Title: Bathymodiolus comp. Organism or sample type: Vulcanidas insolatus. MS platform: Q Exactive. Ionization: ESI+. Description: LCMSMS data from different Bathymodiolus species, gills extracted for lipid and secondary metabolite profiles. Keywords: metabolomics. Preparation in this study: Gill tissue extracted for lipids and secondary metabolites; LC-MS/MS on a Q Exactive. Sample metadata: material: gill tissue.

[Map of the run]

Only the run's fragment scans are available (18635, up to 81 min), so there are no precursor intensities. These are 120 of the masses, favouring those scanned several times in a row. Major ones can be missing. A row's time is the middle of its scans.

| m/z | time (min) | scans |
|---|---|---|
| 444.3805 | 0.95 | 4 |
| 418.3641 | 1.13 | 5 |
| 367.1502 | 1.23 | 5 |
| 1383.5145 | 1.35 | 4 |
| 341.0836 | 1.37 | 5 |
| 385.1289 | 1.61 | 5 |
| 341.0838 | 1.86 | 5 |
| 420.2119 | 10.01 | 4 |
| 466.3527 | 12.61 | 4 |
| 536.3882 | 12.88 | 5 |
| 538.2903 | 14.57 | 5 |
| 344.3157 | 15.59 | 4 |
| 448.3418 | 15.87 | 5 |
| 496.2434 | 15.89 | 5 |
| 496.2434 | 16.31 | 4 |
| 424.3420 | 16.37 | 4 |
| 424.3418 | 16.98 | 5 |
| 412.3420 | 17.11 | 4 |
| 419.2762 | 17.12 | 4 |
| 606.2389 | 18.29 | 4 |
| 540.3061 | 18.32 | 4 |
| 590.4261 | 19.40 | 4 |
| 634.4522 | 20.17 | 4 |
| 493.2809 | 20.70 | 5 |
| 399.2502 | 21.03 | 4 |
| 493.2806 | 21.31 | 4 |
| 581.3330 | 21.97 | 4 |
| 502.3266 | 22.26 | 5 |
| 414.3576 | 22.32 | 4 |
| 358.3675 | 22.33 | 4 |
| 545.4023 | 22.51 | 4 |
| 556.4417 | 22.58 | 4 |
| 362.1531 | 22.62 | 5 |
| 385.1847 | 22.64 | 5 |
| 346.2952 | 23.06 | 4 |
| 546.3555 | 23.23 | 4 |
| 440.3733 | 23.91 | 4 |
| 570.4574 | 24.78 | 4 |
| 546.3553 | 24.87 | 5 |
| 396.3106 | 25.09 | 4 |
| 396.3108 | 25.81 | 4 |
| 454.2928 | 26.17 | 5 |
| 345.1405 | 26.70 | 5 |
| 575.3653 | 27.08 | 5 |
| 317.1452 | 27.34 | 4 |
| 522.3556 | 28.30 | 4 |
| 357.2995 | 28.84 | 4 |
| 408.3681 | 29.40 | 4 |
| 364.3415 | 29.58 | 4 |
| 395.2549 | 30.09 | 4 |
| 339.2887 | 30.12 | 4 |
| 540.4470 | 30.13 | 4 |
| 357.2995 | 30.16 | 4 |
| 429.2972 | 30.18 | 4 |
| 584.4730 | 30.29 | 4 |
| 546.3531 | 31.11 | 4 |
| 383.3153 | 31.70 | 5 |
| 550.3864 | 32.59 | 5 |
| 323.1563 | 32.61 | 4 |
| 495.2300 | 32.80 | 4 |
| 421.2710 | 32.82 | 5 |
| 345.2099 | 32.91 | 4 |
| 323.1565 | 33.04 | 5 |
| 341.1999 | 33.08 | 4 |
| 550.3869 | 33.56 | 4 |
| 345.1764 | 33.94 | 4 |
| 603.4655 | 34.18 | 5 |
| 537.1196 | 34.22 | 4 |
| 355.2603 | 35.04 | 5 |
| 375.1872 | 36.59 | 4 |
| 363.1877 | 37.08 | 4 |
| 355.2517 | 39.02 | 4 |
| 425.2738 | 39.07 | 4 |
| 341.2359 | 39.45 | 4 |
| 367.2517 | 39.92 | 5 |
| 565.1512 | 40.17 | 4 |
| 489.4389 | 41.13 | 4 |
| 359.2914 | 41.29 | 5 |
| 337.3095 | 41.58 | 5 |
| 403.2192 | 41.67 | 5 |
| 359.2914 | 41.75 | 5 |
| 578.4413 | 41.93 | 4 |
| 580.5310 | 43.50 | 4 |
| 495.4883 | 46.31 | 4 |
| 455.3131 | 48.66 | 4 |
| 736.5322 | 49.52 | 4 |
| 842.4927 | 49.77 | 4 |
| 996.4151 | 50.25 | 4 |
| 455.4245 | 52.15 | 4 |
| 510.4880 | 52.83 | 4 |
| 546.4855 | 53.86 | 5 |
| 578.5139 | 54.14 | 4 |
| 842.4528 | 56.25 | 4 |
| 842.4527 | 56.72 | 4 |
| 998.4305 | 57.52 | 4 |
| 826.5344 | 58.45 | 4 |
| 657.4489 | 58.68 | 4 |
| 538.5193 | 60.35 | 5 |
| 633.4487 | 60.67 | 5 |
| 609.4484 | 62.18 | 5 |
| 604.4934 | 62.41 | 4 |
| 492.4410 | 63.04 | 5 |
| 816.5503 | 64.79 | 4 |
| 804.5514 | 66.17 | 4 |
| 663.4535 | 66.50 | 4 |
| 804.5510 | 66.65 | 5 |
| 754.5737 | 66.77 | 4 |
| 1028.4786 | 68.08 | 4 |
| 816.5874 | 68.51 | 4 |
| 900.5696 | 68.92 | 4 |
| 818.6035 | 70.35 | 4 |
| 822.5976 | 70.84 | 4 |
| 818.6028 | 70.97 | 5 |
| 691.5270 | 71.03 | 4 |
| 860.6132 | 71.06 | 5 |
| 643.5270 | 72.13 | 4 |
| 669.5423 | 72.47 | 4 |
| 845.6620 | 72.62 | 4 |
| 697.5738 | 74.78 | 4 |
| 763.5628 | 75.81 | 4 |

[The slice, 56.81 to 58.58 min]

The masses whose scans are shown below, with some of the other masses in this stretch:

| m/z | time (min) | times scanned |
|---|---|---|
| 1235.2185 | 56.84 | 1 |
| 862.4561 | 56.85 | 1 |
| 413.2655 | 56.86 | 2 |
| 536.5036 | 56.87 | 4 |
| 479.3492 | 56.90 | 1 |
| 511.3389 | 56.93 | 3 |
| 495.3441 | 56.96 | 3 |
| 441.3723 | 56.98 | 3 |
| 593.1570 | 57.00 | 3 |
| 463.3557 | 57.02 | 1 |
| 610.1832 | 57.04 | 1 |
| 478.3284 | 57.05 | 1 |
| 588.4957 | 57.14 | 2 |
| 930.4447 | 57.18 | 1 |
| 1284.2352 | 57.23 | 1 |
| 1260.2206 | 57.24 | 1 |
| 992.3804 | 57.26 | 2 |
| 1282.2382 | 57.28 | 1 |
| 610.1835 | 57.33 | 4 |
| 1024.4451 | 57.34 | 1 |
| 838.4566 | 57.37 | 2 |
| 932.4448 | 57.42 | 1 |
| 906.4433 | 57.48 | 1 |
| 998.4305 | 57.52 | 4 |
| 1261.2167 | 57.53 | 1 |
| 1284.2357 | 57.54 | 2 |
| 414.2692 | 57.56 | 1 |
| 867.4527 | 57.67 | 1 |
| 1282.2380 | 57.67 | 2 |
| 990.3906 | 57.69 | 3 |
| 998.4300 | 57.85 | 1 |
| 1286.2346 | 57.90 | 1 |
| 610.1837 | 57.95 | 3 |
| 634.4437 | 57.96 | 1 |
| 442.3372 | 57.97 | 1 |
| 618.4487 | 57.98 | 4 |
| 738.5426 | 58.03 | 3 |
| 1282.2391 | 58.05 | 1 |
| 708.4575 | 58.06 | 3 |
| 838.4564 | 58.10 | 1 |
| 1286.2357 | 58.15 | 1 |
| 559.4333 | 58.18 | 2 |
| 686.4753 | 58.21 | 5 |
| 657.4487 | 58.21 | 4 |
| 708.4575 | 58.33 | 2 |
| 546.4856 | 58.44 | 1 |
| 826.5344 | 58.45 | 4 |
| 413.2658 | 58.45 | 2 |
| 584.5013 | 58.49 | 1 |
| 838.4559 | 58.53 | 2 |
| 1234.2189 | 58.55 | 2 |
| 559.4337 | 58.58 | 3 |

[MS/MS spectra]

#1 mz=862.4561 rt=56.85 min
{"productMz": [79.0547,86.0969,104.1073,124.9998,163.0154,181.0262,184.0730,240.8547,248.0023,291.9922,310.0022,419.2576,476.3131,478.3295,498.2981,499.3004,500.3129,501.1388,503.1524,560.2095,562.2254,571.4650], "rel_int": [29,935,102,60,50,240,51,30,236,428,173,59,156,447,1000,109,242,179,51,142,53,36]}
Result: Small ions: 104.1073 C5H14NO+, 86.0969 C5H12N+. No formula scored well. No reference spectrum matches.

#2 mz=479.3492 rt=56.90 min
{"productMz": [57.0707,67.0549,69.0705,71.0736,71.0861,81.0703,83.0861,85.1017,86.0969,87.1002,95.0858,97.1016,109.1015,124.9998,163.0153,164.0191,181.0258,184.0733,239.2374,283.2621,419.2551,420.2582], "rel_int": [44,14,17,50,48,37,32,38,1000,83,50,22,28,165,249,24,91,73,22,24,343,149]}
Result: Small ions: 95.0858 C7H11+, 86.0969 C5H12N+. No formula scored well. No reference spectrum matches.

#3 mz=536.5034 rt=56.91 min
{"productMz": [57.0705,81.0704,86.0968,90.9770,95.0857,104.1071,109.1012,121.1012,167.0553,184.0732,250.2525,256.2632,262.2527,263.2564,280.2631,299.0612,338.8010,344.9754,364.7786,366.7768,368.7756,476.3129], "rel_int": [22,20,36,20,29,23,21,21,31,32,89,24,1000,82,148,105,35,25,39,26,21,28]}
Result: Composition C34H66NO3+; not identified further.

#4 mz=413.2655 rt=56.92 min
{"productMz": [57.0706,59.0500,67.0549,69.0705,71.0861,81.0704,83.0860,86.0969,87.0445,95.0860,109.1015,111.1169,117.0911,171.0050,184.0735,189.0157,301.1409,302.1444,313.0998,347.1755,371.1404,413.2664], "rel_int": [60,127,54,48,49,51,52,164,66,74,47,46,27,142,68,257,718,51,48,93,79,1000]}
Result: Small ions: 111.1169 C8H15+, 109.1015 C8H13+, 95.0860 C7H11+, 87.0445 C4H7O2+, 86.0969 C5H12N+, 83.0860 C6H11+, 81.0704 C6H9+, 71.0861 C5H11+, 69.0705 C5H9+, 67.0549 C5H7+, 57.0706 C4H9+. No formula scored well. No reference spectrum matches.

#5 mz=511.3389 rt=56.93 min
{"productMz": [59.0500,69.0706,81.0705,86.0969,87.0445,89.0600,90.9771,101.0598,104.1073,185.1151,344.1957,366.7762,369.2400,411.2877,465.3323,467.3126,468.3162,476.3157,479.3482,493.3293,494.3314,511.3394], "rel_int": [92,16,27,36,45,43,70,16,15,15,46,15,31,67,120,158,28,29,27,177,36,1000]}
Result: Losses from the precursor: H2O to 493.3293. Small ions: 104.1073 C5H14NO+, 101.0598 C5H9O2+, 89.0600 C4H9O2+, 87.0445 C4H7O2+, 86.0969 C5H12N+, 81.0705 C6H9+, 69.0706 C5H9+. Possible markers: 89.0600 (polyethylene glycol unit), 86.0969 (leucine or isoleucine immonium). Formula candidates: C27H47N2O7+, score 0.47. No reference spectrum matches.

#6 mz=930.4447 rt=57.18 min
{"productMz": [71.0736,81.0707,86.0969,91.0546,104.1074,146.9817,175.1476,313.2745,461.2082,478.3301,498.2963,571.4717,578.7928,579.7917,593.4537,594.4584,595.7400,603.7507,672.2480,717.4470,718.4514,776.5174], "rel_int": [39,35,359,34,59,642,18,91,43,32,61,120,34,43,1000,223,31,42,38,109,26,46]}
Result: Small ions: 104.1074 C5H14NO+, 86.0969 C5H12N+. Possible markers: 86.0969 (leucine or isoleucine immonium). No formula scored well. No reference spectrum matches.

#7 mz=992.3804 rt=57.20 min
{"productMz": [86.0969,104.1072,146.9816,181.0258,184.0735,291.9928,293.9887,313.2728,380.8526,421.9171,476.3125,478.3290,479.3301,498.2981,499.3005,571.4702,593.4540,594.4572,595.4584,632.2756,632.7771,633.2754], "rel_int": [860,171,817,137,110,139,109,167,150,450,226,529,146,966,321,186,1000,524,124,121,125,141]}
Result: Small ions: 104.1072 C5H14NO+, 86.0969 C5H12N+. Possible markers: 104.1072 (choline). No formula scored well. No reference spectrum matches.

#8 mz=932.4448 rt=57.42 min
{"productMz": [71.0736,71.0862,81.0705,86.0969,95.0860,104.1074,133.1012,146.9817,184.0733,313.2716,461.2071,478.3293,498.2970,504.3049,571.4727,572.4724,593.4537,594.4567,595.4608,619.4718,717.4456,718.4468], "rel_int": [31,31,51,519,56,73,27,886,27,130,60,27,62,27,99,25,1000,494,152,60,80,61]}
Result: Small ions: 104.1074 C5H14NO+, 95.0860 C7H11+, 86.0969 C5H12N+, 81.0705 C6H9+. No formula scored well. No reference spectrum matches.

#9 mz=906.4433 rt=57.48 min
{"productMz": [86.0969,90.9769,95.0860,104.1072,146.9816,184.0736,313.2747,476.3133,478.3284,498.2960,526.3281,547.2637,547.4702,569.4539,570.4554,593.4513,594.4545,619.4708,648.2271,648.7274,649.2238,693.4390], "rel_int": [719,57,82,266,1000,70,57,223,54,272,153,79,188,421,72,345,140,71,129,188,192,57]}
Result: Small ions: 104.1072 C5H14NO+, 95.0860 C7H11+, 86.0969 C5H12N+. Possible markers: 104.1072 (choline). No formula scored well. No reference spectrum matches.

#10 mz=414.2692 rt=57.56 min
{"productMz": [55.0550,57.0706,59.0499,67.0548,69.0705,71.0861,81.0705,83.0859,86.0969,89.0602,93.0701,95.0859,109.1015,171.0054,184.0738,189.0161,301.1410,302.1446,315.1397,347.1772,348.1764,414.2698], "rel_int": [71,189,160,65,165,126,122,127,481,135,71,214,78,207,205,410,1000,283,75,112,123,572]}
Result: Small ions: 109.1015 C8H13+, 95.0859 C7H11+, 93.0701 C7H9+, 89.0602 C4H9O2+, 86.0969 C5H12N+, 83.0859 C6H11+, 81.0705 C6H9+, 71.0861 C5H11+, 69.0705 C5H9+, 67.0548 C5H7+, 59.0499 C3H7O+, 57.0706 C4H9+. No formula scored well. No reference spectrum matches.

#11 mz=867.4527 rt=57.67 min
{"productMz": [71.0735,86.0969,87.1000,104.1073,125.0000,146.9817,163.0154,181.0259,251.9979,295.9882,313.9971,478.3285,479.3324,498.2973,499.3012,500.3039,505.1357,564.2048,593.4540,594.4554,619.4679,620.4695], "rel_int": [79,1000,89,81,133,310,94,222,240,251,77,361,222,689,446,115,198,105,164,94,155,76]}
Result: Small ions: 104.1073 C5H14NO+, 86.0969 C5H12N+. No formula scored well. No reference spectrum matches.

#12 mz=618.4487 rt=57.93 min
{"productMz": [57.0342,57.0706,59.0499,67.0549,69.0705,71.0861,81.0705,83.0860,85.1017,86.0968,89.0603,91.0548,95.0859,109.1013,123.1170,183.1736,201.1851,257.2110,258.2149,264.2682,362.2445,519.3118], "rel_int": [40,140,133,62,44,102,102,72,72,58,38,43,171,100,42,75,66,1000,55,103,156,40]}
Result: Composition C33H65NO7P+; not identified further. Estimated probability 0.94. Class: Glycerophospholipids.
Assigned peaks: 57.0342: C3H5O+; 57.0706: C4H9+; 59.0499: C3H7O+; 67.0549: C5H7+; 69.0705: C5H9+; 71.0861: C5H11+; 81.0705: C6H9+; 83.0860: C6H11+; 85.1017: C6H13+; 86.0968: C5H12N+; 91.0548: C7H7+; 95.0859: C7H11+; 109.1013: C8H13+; 123.1170: C9H15+; 201.1851: C12H25O2+; 257.2110: C15H29O3+

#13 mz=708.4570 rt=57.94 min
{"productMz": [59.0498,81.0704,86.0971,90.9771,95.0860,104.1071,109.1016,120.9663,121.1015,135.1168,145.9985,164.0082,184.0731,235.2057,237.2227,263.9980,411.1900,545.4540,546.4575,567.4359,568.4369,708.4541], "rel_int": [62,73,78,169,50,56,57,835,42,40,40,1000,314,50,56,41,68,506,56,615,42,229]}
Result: Composition C37H68NNaO8P+; not identified further. Estimated probability 0.95. Class: Glycerophospholipids.
Assigned peaks: 59.0498: C3H7O+; 81.0704: C6H9+; 86.0971: C5H12N+; 95.0860: C7H11+; 104.1071: C5H14NO+; 109.1016: C8H13+; 121.1015: C9H13+; 135.1168: C10H15+; 145.9985: C2H6NNaO3P+; 164.0082: C2H8NNaO4P+; 235.2057: C16H27O+; 237.2227: C16H29O+; 545.4540: C33H62NaO4+; 708.4541: precursor

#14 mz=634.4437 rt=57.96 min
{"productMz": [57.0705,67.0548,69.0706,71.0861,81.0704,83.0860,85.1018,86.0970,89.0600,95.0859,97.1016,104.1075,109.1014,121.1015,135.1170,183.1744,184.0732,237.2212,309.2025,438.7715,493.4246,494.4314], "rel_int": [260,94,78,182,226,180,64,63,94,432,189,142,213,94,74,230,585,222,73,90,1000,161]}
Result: Composition C33H65NO8P+; not identified further. Estimated probability 1.00.
Assigned peaks: 57.0705: C4H9+; 67.0548: C5H7+; 69.0706: C5H9+; 71.0861: C5H11+; 81.0704: C6H9+; 83.0860: C6H11+; 85.1018: C6H13+; 86.0970: C5H12N+; 95.0859: C7H11+; 97.1016: C7H13+; 104.1075: C5H14NO+; 109.1014: C8H13+; 121.1015: C9H13+; 135.1170: C10H15+; 183.1744: C12H23O+; 184.0732: C5H15NO4P+; 237.2212: C16H29O+

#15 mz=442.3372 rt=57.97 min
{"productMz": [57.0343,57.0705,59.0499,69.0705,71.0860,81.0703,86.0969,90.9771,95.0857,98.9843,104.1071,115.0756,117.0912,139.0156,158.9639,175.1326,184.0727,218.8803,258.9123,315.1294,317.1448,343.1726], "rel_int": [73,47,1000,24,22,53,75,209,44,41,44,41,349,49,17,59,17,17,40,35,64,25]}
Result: [M+NH4]+ of C21H44O8: PPG (7), CC(O)COC(C)COC(C)COC(C)COC(C)COC(C)COC(C)CO, or an isomer much like it. Estimated probability 0.91. Class: Organooxygen compounds.
Assigned peaks: 57.0343: C3H5O+; 57.0705: C4H9+; 59.0499: C3H7O+; 81.0703: C6H9+; 95.0857: C7H11+; 115.0756: C6H11O2+; 117.0912: C6H13O2+; 175.1326: C9H19O3+
Ranked candidates for C21H44O8 [M+NH4]+: PPG (7), CC(O)COC(C)COC(C)COC(C)COC(C)COC(C)COC(C)CO 0.33; CC(O)COCC(C)OCC(C)OCC(C)OCC(C)OCC(C)OCC(C)O 0.06; something else 0.61

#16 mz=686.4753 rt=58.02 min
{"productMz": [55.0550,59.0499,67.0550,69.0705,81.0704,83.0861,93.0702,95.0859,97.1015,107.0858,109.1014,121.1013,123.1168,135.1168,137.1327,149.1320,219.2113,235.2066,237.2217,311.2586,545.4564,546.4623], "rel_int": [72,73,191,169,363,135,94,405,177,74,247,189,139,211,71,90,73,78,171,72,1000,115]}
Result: Lipid: PE 32:3 (C37H68NO8P, [M+H]+).
Assigned peaks: 55.0550: C4H7+; 59.0499: C3H7O+; 67.0550: C5H7+; 69.0705: C5H9+; 81.0704: C6H9+; 83.0861: C6H11+; 93.0702: C7H9+; 95.0859: C7H11+; 97.1015: C7H13+; 107.0858: C8H11+; 109.1014: C8H13+; 121.1013: C9H13+; 123.1168: C9H15+; 135.1168: C10H15+; 137.1327: C10H17+; 149.1320: C11H17+; 219.2113: C16H27+; 235.2066: C16H27O+; 237.2217: C16H29O+; 311.2586: C19H35O3+; 545.4564: C35H61O4+

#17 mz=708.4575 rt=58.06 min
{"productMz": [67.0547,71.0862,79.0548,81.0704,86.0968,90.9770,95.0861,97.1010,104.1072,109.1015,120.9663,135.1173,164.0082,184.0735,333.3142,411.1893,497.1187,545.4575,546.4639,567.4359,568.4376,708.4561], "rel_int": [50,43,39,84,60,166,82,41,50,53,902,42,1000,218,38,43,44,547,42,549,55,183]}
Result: Composition C37H68NNaO8P+; not identified further. Estimated probability 0.95.
Assigned peaks: 67.0547: C5H7+; 71.0862: C5H11+; 81.0704: C6H9+; 86.0968: C5H12N+; 95.0861: C7H11+; 97.1010: C7H13+; 104.1072: C5H14NO+; 109.1015: C8H13+; 135.1173: C10H15+; 164.0082: C2H8NNaO4P+; 708.4561: precursor

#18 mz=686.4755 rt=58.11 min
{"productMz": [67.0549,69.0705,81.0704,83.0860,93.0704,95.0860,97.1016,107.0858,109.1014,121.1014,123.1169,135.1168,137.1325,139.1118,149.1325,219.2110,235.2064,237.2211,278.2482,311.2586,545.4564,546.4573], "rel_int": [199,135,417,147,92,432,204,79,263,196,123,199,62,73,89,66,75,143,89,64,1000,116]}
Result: phosphatidylethanolamine; PE 32:3; C37H68NO8P; [M+H]+.
Assigned peaks: 67.0549: C5H7+; 69.0705: C5H9+; 81.0704: C6H9+; 83.0860: C6H11+; 93.0704: C7H9+; 95.0860: C7H11+; 97.1016: C7H13+; 107.0858: C8H11+; 109.1014: C8H13+; 121.1014: C9H13+; 123.1169: C9H15+; 135.1168: C10H15+; 137.1325: C10H17+; 139.1118: C9H15O+; 149.1325: C11H17+; 219.2110: C16H27+; 235.2064: C16H27O+; 237.2211: C16H29O+; 278.2482: C18H32NO+; 311.2586: C19H35O3+; 545.4564: C35H61O4+

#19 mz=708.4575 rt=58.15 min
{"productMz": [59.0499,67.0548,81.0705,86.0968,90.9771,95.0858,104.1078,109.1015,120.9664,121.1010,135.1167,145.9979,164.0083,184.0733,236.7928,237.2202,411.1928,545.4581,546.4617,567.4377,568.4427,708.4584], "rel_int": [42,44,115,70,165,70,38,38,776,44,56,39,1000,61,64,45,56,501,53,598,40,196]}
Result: Composition C37H68NNaO8P+; not identified further. Estimated probability 0.95.
Assigned peaks: 59.0499: C3H7O+; 67.0548: C5H7+; 81.0705: C6H9+; 86.0968: C5H12N+; 95.0858: C7H11+; 121.1010: C9H13+; 135.1167: C10H15+; 164.0083: C2H8NNaO4P+; 237.2202: C14H30NaO+; 411.1928: C19H33NaO6P+; 545.4581: C35H61O4+; 708.4584: precursor

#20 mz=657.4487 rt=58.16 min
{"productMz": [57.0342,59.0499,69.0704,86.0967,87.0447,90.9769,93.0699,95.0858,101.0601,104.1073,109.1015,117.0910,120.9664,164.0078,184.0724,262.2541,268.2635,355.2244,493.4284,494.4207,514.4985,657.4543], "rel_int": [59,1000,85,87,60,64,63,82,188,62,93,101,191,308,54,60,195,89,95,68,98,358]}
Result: Composition C36H66O8P+; not identified further. Another ion of the same compound would help confirm this. Estimated probability 0.90.
Assigned peaks: 57.0342: C3H5O+; 59.0499: C3H7O+; 69.0704: C5H9+; 87.0447: C4H7O2+; 93.0699: C7H9+; 95.0858: C7H11+; 101.0601: C5H9O2+; 109.1015: C8H13+; 117.0910: C6H13O2+; 355.2244: C16H36O6P+; 493.4284: C31H57O4+; 657.4543: precursor

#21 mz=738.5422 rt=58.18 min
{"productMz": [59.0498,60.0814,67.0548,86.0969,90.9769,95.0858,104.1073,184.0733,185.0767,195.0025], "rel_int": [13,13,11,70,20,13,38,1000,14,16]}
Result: Lipid: PC O-34:5 (C42H76NO7P, [M+H]+). Sum composition; the individual chains are not resolved.
Assigned peaks: 86.0969: C5H12N+; 184.0733: C5H15NO4P+

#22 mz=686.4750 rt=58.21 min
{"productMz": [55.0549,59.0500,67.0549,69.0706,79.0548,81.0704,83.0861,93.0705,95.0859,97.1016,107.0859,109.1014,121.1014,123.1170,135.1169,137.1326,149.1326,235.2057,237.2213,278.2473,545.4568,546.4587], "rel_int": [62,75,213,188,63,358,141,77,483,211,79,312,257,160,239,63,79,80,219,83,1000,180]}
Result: Fragments are those of a phosphatidylethanolamine. Mass fits PE 32:3, C37H68NO8P, as [M+H]+.
Assigned peaks: 55.0549: C4H7+; 59.0500: C3H7O+; 67.0549: C5H7+; 69.0706: C5H9+; 79.0548: C6H7+; 81.0704: C6H9+; 83.0861: C6H11+; 93.0705: C7H9+; 95.0859: C7H11+; 97.1016: C7H13+; 107.0859: C8H11+; 109.1014: C8H13+; 121.1014: C9H13+; 123.1170: C9H15+; 135.1169: C10H15+; 137.1326: C10H17+; 149.1326: C11H17+; 235.2057: C16H27O+; 237.2213: C16H29O+; 545.4568: C35H61O4+

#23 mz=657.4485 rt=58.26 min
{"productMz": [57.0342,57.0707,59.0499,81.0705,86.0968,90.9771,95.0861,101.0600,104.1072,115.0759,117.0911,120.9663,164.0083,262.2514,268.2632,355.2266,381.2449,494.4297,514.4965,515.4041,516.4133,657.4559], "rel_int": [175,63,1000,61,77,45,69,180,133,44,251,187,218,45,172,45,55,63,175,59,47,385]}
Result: Composition C36H66O8P+; not identified further. Another ion of the same compound would help confirm this. Estimated probability 0.91.
Assigned peaks: 57.0342: C3H5O+; 57.0707: C4H9+; 59.0499: C3H7O+; 81.0705: C6H9+; 95.0861: C7H11+; 101.0600: C5H9O2+; 115.0759: C6H11O2+; 117.0911: C6H13O2+; 355.2266: C16H36O6P+; 657.4559: precursor

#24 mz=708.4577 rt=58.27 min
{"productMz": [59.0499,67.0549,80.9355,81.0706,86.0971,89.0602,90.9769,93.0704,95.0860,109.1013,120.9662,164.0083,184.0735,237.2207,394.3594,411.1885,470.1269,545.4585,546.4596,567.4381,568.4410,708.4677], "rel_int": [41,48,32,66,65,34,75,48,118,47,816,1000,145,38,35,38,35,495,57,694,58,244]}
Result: Composition C37H68NNaO8P+; not identified further. Estimated probability 0.95.
Assigned peaks: 59.0499: C3H7O+; 67.0549: C5H7+; 81.0706: C6H9+; 86.0971: C5H12N+; 93.0704: C7H9+; 95.0860: C7H11+; 109.1013: C8H13+; 164.0083: C2H8NNaO4P+; 545.4585: C35H61O4+; 708.4677: precursor

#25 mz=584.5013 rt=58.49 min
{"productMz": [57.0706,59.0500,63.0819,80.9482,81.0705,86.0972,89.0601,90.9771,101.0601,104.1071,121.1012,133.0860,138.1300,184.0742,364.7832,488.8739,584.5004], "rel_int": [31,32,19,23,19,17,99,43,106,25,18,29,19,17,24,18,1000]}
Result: Small ions: 133.0860 C6H13O3+, 121.1012 C9H13+, 104.1071 C5H14NO+, 101.0601 C5H9O2+, 89.0601 C4H9O2+, 86.0972 C5H12N+, 81.0705 C6H9+, 57.0706 C4H9+. Possible markers: 133.0860 (polyethylene glycol unit), 104.1071 (choline), 89.0601 (polyethylene glycol unit). No formula scored well. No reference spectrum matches.

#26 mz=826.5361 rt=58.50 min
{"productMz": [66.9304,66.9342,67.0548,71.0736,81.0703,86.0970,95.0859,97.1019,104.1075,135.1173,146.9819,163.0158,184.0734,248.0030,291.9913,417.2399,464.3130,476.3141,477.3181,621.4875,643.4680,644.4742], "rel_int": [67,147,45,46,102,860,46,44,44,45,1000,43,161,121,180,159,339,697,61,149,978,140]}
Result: Small ions: 86.0970 C5H12N+, 81.0703 C6H9+. No formula scored well. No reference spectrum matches.

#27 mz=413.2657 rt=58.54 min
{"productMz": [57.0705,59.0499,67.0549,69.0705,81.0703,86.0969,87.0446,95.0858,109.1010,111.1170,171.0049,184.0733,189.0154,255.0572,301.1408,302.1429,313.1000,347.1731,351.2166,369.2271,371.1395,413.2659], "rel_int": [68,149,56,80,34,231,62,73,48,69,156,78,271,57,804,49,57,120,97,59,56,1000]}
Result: Small ions: 111.1170 C8H15+, 95.0858 C7H11+, 87.0446 C4H7O2+, 86.0969 C5H12N+, 69.0705 C5H9+, 67.0549 C5H7+, 57.0705 C4H9+. No formula scored well. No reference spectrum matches.

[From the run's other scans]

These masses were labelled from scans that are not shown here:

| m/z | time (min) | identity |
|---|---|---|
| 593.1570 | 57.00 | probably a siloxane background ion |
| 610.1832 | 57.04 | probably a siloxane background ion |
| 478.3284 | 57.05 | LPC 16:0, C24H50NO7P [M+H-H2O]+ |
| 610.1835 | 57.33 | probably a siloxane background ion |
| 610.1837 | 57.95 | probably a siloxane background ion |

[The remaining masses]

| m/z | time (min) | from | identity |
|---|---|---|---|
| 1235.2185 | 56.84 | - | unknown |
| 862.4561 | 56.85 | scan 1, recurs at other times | unknown (perhaps background, or a peak's tail) |
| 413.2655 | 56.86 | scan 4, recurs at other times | unknown (perhaps background, or a peak's tail) |
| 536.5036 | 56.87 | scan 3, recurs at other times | probably C34H66NO3+ (perhaps background, or a peak's tail) |
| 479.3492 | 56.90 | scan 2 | unknown |
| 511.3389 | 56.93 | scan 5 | unknown |
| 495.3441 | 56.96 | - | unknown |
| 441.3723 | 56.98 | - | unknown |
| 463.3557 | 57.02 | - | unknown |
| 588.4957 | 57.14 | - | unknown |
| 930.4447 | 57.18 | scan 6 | unknown |
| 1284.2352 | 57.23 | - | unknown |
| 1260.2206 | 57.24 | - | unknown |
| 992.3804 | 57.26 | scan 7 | unknown |
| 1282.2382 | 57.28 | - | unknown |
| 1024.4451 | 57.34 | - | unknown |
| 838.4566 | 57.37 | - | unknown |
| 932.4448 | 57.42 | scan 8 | unknown |
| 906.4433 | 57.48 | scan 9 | unknown |
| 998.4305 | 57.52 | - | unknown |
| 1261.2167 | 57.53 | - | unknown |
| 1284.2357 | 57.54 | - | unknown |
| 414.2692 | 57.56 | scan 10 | unknown |
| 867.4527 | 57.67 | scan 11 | unknown |
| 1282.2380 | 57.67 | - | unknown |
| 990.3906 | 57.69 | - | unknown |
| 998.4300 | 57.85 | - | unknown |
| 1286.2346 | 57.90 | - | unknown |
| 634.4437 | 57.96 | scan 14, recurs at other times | C33H65NO8P+ (perhaps background, or a peak's tail) |
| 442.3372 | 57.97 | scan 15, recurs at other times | PPG (7) or an isomer, C21H44O8 [M+NH4]+, usually a lab contaminant (perhaps background, or a peak's tail) |
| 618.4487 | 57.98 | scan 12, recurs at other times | C33H65NO7P+ (perhaps background, or a peak's tail) |
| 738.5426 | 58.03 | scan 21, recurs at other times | PC O-34:5, C42H76NO7P [M+H]+ (perhaps background, or a peak's tail) |
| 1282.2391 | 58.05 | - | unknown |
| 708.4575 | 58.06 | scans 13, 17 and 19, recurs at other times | C37H68NNaO8P+ (perhaps background, or a peak's tail) |
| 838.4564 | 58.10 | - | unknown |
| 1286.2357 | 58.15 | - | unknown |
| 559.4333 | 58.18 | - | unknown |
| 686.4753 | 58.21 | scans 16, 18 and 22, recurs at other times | PE 32:3, C37H68NO8P [M+H]+ (perhaps background, or a peak's tail) |
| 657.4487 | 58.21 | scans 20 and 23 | probably C36H66O8P+ |
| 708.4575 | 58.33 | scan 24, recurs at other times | C37H68NNaO8P+ (perhaps background, or a peak's tail) |
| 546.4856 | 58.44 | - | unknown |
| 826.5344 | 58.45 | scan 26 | unknown |
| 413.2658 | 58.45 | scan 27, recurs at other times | unknown (perhaps background, or a peak's tail) |
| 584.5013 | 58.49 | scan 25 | unknown |
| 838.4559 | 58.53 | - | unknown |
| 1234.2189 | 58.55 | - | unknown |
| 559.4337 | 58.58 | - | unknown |